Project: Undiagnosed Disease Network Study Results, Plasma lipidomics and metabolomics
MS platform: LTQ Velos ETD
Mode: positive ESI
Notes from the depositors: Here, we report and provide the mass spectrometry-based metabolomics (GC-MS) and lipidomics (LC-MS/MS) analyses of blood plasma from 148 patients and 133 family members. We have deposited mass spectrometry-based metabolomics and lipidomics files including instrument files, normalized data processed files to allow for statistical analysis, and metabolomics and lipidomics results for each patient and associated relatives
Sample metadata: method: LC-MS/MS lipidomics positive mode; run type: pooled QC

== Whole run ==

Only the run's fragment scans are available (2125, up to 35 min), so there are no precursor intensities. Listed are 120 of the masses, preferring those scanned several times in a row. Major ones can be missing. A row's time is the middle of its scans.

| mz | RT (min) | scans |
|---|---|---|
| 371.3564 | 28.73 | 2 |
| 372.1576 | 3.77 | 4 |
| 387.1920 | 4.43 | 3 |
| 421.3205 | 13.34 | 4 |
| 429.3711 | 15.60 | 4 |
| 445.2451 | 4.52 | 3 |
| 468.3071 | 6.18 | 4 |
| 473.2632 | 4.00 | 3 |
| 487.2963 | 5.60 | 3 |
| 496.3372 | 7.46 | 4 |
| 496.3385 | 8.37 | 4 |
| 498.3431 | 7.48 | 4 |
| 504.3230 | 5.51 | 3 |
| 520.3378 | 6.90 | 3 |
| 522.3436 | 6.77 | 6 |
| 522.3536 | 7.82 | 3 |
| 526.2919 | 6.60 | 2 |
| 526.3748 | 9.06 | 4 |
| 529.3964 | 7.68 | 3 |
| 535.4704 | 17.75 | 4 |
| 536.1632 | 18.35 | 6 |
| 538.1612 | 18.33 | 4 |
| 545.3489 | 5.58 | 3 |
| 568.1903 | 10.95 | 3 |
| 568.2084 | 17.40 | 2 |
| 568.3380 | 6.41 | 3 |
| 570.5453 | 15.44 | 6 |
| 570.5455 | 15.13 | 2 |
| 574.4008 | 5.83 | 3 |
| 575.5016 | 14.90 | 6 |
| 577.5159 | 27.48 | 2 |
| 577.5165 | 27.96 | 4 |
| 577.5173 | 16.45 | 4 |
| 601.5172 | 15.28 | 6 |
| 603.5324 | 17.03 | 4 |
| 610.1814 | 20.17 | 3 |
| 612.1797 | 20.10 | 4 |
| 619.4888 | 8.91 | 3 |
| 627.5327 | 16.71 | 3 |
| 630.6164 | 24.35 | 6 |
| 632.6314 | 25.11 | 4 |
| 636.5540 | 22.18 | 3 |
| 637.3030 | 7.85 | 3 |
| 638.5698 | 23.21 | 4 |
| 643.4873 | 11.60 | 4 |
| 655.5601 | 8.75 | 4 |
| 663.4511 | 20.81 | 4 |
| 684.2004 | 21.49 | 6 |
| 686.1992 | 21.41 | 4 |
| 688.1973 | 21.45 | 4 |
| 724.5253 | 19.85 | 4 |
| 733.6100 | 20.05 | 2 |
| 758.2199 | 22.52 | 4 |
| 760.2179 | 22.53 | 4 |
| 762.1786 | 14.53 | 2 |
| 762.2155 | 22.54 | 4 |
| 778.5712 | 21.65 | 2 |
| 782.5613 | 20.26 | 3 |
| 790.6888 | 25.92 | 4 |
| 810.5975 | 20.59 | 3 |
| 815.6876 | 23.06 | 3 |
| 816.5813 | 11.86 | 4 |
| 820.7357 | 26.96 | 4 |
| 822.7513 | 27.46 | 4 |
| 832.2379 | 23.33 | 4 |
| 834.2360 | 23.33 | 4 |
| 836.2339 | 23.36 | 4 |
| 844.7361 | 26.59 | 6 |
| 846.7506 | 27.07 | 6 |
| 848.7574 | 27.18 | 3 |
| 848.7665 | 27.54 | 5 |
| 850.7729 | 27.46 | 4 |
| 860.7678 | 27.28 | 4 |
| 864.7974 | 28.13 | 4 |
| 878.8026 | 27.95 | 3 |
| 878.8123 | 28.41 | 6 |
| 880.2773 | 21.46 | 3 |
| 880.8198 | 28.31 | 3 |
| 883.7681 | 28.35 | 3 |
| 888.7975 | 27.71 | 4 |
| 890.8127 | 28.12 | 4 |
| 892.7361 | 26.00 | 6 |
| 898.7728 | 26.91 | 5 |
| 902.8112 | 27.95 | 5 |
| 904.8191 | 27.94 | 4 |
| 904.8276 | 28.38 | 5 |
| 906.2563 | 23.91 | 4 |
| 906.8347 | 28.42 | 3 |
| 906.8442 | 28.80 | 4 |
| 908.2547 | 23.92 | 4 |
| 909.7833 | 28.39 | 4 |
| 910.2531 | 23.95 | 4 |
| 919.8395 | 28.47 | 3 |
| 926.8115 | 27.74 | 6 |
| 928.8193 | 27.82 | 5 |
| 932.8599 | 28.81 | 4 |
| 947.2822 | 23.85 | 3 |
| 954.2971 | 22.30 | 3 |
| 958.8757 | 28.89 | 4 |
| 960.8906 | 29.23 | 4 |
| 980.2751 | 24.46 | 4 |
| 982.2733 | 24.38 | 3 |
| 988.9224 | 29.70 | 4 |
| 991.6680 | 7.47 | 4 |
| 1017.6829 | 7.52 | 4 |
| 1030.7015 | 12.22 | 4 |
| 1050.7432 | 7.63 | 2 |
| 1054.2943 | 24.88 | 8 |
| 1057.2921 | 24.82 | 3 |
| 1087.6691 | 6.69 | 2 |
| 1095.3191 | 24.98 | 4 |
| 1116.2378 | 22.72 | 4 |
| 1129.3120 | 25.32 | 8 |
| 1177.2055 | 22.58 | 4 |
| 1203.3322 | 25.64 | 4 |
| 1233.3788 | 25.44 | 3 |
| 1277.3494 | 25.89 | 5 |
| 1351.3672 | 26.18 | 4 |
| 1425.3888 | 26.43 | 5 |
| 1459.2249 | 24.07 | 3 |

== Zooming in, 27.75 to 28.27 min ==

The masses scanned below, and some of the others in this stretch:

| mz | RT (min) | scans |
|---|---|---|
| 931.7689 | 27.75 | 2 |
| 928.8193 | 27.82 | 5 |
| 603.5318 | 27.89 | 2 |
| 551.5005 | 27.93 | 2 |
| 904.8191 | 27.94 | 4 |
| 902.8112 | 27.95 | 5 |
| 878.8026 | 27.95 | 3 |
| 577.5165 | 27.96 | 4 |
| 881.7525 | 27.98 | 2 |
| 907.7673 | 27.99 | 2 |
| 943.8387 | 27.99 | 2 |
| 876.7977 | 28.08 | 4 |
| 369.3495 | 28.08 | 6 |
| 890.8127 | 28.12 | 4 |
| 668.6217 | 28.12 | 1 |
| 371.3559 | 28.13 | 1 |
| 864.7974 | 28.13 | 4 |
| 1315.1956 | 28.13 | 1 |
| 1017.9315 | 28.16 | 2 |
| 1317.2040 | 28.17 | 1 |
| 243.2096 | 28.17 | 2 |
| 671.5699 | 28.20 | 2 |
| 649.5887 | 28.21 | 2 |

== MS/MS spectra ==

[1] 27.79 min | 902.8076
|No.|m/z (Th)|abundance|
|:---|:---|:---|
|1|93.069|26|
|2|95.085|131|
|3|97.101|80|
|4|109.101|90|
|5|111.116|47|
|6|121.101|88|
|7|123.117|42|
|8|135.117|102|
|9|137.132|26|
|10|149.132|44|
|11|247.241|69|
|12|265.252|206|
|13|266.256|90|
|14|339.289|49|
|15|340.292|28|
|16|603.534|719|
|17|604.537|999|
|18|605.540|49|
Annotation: Ion formula probably C57H108NO6+. Estimated probability 0.79.
Peaks: 95.085 C7H11+; 97.101 C7H13+; 109.101 C8H13+; 111.116 C8H15+; 121.101 C9H13+; 123.117 C9H15+; 135.117 C10H15+; 149.132 C11H17+; 247.241 C18H31+; 265.252 C18H33O+; 339.289 C21H39O3+; 603.534 C39H71O4+

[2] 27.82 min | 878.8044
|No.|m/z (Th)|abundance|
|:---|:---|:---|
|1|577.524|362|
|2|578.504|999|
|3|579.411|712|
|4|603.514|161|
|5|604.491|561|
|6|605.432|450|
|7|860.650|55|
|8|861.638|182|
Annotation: Ion formula probably C55H106NO6+. What was isolated is the M+2 isotope of that ion.

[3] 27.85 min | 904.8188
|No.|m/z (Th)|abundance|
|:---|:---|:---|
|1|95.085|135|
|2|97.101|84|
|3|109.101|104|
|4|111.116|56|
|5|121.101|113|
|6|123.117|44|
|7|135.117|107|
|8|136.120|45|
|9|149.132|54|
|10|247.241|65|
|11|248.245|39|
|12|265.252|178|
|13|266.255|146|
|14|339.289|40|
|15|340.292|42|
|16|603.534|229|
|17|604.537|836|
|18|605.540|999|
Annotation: Ion formula probably C57H108NO6+. What was isolated is the M+2 isotope of that ion. Estimated probability 0.78.

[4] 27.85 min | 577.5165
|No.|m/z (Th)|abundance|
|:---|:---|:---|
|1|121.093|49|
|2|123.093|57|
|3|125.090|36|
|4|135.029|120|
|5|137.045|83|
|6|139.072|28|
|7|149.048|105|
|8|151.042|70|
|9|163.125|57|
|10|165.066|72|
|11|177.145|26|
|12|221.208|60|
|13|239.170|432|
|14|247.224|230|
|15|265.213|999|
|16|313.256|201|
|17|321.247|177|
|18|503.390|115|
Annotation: The ion is C37H69O4+. A better scan would help confirm this. Some main peaks are unassigned, so the spectrum may be mixed.

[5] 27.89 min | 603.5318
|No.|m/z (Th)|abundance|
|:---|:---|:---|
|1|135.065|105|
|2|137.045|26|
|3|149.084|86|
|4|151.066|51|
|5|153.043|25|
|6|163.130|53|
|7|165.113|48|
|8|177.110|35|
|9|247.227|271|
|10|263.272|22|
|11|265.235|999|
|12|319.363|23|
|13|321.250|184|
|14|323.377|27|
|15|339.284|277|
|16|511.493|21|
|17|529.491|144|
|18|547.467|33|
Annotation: Ion formula probably C39H71O4+. Some main peaks are unassigned, so the spectrum may be mixed.

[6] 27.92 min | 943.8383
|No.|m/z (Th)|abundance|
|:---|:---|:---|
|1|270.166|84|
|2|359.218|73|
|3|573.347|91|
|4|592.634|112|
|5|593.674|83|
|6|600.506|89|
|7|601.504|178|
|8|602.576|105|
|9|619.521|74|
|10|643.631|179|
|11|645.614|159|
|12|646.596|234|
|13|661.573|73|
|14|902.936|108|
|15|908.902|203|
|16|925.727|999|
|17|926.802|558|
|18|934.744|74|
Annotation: Ion formula probably C59H111N2O6+. This ion alone may not settle the call.

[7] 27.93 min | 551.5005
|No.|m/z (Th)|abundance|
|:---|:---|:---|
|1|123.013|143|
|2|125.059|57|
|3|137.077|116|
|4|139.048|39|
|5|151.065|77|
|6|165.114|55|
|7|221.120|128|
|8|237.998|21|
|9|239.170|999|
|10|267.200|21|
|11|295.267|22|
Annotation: The ion is C35H67O4+. A better scan would help confirm this.

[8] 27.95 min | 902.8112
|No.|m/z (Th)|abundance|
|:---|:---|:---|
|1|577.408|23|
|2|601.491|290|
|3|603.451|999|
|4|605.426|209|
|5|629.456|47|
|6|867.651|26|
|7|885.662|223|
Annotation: Ion formula probably C57H108NO6+. Some main peaks are unassigned, so the spectrum may be mixed.

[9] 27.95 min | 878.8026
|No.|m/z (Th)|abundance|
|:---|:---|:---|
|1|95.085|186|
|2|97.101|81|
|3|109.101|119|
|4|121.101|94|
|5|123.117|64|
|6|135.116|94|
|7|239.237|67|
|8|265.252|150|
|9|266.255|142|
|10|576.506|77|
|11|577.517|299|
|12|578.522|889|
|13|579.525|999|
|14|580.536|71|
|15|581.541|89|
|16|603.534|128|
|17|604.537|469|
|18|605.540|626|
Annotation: Ion formula probably C55H106NO6+. What was isolated is the M+2 isotope of that ion. Estimated probability 0.56.

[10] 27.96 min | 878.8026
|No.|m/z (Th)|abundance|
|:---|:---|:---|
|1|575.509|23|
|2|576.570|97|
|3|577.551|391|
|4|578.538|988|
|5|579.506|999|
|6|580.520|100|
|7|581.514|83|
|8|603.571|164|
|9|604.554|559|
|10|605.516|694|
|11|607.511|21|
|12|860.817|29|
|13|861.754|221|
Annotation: Ion formula probably C55H106NO6+. What was isolated is the M+2 isotope of that ion.

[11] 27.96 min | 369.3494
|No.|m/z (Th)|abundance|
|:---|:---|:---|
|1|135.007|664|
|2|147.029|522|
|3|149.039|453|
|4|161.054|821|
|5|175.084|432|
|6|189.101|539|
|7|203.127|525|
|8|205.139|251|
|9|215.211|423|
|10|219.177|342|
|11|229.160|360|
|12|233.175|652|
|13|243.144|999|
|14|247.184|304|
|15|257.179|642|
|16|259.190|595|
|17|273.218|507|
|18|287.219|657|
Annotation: The ion is C27H45+. A better scan would help confirm this. Some main peaks are unassigned, so the spectrum may be mixed.

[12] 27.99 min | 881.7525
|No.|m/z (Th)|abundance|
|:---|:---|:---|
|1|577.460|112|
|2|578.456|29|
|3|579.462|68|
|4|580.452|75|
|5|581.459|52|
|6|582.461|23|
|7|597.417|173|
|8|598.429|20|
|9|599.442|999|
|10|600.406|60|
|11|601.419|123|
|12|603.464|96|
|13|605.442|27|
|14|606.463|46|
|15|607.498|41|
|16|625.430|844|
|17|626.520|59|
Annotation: The ion is C55H102NaO6+. A better scan would help confirm this.

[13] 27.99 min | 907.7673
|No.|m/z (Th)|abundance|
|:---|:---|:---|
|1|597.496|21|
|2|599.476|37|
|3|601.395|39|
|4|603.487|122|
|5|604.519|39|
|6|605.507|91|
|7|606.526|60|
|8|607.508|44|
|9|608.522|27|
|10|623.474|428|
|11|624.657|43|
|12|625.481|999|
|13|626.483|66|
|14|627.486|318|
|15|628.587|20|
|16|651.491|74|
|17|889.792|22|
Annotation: Ion C57H104NaO6+, likely [M+Na]+ of C57H104O6; structure open. Estimated probability 0.91. Class: Glycerolipids. A better scan would help confirm this.
Peaks: 605.507 C36H70NaO5+; 607.508 C39H68NaO3+; 625.481 C38H66NaO5+

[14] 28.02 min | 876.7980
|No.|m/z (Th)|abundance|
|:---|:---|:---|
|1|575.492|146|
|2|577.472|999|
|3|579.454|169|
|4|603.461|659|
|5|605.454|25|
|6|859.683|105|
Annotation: Ion formula probably C55H106NO6+. Estimated probability 0.70.
Peaks: 575.492 C36H65NO4+•; 577.472 C35H63NO5+•

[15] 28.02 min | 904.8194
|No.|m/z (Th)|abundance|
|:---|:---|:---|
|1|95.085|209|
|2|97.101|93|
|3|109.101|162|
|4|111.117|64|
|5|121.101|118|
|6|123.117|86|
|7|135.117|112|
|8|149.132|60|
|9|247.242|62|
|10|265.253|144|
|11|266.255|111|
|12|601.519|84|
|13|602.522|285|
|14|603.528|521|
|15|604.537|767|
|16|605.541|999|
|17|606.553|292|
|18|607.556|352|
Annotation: The ion is C57H108NO6+. What was isolated is the M+2 isotope of that ion.

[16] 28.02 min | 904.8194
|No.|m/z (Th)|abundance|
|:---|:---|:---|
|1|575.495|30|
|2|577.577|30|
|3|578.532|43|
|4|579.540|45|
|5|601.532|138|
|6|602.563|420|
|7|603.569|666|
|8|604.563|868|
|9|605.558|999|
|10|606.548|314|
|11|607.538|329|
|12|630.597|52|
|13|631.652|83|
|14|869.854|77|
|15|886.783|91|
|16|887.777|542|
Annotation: Ion formula probably C57H108NO6+. What was isolated is the M+2 isotope of that ion. Estimated probability 0.66.

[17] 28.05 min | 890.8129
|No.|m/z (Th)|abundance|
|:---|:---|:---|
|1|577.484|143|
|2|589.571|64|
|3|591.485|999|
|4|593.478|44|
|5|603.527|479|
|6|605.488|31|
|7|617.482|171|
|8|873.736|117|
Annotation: Ion formula probably C56H108NO6+. Estimated probability 0.85.
Peaks: 577.484 C36H65O5+; 591.485 C36H65NO5+•; 593.478 C36H65O6+

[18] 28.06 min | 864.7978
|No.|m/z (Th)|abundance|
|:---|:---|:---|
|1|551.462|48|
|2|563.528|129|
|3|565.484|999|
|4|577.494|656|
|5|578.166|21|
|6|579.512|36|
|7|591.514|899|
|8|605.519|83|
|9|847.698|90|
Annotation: Ion formula probably C54H106NO6+.

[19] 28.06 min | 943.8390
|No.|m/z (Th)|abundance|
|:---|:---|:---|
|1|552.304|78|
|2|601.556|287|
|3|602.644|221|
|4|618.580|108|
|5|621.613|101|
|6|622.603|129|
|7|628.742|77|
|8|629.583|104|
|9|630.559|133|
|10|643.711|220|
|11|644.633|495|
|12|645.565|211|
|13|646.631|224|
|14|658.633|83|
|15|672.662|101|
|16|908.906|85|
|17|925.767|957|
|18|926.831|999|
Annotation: Ion formula probably C59H111N2O6+. This ion alone may not settle the call.

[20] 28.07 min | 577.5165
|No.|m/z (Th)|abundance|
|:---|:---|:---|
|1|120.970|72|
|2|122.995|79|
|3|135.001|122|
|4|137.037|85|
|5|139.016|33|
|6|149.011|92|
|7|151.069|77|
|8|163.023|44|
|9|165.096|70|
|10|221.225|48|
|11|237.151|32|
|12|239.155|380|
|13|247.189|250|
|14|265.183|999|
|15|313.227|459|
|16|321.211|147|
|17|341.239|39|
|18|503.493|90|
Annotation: The ion is C37H69O4+. A better scan would help confirm this. Some main peaks are unassigned, so the spectrum may be mixed.

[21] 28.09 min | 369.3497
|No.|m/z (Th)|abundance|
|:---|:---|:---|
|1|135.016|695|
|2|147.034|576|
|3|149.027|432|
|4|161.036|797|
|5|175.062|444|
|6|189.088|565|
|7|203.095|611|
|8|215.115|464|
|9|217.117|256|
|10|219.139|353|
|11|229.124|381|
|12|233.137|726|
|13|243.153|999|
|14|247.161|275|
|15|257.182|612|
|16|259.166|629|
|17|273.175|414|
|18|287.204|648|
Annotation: The ion is C27H45+. A better scan would help confirm this. Some main peaks are unassigned, so the spectrum may be mixed.

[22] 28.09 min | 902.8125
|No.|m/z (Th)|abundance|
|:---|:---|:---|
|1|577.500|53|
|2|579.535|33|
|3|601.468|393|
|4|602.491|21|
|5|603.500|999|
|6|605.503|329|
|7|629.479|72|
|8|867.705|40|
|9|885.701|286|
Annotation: Elutes with scan 13, and the two masses fit one molecule, C57H104O6, as [M+Na]+ there and [M+NH4]+ here. That would make the ion C57H108NO6+.

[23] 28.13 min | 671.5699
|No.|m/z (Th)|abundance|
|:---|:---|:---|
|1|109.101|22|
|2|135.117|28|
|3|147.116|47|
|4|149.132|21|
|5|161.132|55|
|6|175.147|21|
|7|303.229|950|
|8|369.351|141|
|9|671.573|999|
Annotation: C45H76O2, [M+Na]+: CE 18:2 or an isomer (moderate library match). Belongs to cholesteryl ester.
Peaks: 161.132 C12H17+; 303.229 C18H32NaO2+; 671.573 C45H76NaO2+ (precursor)

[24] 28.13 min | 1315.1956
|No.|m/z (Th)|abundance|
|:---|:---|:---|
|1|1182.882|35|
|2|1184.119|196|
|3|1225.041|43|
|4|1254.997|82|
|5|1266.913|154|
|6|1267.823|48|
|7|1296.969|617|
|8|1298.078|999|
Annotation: The ion is C90H156NO4+. This ion alone may not settle the call.

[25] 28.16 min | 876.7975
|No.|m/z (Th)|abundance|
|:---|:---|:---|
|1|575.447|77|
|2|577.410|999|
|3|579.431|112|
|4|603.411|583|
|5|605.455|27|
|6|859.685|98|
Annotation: Ion formula probably C55H106NO6+. Some main peaks are unassigned, so the spectrum may be mixed.

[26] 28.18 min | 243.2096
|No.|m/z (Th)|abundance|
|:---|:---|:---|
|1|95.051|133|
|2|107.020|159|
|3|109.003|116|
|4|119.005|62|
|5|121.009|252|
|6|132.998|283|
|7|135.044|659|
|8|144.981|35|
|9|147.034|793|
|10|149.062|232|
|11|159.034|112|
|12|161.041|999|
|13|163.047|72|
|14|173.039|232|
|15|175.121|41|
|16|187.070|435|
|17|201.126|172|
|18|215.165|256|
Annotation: The ion is C18H27+. A better scan would help confirm this. Some main peaks are unassigned, so the spectrum may be mixed.

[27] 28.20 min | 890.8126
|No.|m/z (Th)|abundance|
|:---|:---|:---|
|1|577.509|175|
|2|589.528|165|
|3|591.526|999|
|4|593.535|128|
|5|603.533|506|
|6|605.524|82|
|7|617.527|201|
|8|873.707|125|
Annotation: The ion is C56H108NO6+.

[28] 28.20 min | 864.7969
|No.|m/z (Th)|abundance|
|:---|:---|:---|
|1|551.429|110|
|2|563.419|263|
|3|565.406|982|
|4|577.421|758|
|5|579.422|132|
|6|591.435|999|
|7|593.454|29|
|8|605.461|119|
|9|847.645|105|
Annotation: Ion formula probably C54H106NO6+. Some main peaks are unassigned, so the spectrum may be mixed.

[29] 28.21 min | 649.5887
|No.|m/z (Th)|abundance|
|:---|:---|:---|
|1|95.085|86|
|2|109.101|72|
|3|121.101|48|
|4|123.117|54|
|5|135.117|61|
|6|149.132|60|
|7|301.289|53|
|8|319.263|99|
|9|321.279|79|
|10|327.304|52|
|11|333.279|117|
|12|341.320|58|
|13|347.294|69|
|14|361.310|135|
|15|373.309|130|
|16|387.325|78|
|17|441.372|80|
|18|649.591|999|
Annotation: Comes out with scan 23, and together they fit one molecule, C45H76O2, as [M+Na]+ there and [M+H]+ here. A weak lead: CE 18:2, C45H76O2, [M+H]+. Estimated probability 0.51.
Peaks: 95.085 C7H11+; 109.101 C8H13+; 121.101 C9H13+; 123.117 C9H15+; 135.117 C10H15+; 149.132 C11H17+; 301.289 C22H37+; 319.263 C21H35O2+; 321.279 C21H37O2+; 327.304 C24H39+; 333.279 C22H37O2+; 341.320 C25H41+; 347.294 C23H39O2+; 361.310 C24H41O2+; 373.309 C25H41O2+; 387.325 C26H43O2+; 441.372 C30H49O2+; 649.591 C45H77O2+ (precursor)

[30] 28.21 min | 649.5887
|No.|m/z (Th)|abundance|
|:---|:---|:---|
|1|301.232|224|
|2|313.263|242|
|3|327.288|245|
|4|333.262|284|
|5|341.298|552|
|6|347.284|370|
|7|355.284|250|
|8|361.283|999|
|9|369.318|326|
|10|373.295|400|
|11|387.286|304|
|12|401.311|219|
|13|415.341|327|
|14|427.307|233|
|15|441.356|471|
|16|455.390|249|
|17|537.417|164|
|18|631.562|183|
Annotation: Elutes with scan 23, and together they fit one molecule, C45H76O2, as [M+Na]+ there and [M+H]+ here. That would make the ion C45H77O2+.

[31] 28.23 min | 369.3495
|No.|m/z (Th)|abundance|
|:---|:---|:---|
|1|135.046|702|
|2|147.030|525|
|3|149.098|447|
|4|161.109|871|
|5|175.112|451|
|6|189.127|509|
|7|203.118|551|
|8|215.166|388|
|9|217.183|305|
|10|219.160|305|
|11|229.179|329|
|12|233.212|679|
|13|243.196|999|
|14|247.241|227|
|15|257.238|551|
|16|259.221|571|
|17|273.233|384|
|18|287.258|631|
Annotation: Ion formula probably C27H45+. A better scan would help confirm this. Some main peaks are unassigned, so the spectrum may be mixed.

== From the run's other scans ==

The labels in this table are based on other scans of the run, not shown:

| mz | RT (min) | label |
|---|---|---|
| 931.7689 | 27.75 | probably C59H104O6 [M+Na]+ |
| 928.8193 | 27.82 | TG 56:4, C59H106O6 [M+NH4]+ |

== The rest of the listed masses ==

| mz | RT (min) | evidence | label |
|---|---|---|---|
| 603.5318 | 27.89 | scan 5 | tentatively C39H71O4+ (the spectrum may be mixed) |
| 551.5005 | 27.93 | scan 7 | probably C35H67O4+ |
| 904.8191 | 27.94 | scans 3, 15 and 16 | perhaps an isotope peak of C57H108NO6+ |
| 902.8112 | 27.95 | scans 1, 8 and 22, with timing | probably [M+NH4]+ of the molecule that gives 907.7673 (C57H104O6) |
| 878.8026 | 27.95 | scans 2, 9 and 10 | perhaps an isotope peak of C55H106NO6+ |
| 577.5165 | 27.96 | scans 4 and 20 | probably C37H69O4+ (the spectrum may be mixed) |
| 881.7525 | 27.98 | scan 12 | probably C55H102NaO6+ |
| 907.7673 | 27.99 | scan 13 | probably C57H104O6 [M+Na]+ |
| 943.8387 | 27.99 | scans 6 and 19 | tentatively C59H111N2O6+ |
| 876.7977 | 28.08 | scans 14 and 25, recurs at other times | tentatively C55H106NO6+ (perhaps background, or a peak's tail) |
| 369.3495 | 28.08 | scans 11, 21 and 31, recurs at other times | probably C27H45+ (the spectrum may be mixed) (perhaps background, or a peak's tail) |
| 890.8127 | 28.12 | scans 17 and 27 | tentatively C56H108NO6+ |
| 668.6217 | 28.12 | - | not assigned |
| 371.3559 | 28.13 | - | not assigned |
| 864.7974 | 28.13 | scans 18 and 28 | tentatively C54H106NO6+ |
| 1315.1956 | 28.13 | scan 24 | probably C90H156NO4+ |
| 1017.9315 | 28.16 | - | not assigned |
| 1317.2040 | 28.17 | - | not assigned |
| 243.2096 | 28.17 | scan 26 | probably C18H27+ (the spectrum may be mixed) |
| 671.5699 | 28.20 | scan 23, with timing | probably [M+Na]+ of the molecule that gives 649.5887 (tentatively CE 18:2) |
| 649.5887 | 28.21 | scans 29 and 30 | tentatively CE 18:2, C45H76O2 [M+H]+ |

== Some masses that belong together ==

- At 27.99 min, 2 masses probably come from one molecule, C57H104O6: 907.7673 [M+Na]+ and 902.8112 [M+NH4]+.
- At 28.21 min, 2 masses probably come from one molecule, tentatively CE 18:2 (C45H76O2): 649.5887 [M+H]+ and 671.5699 [M+Na]+.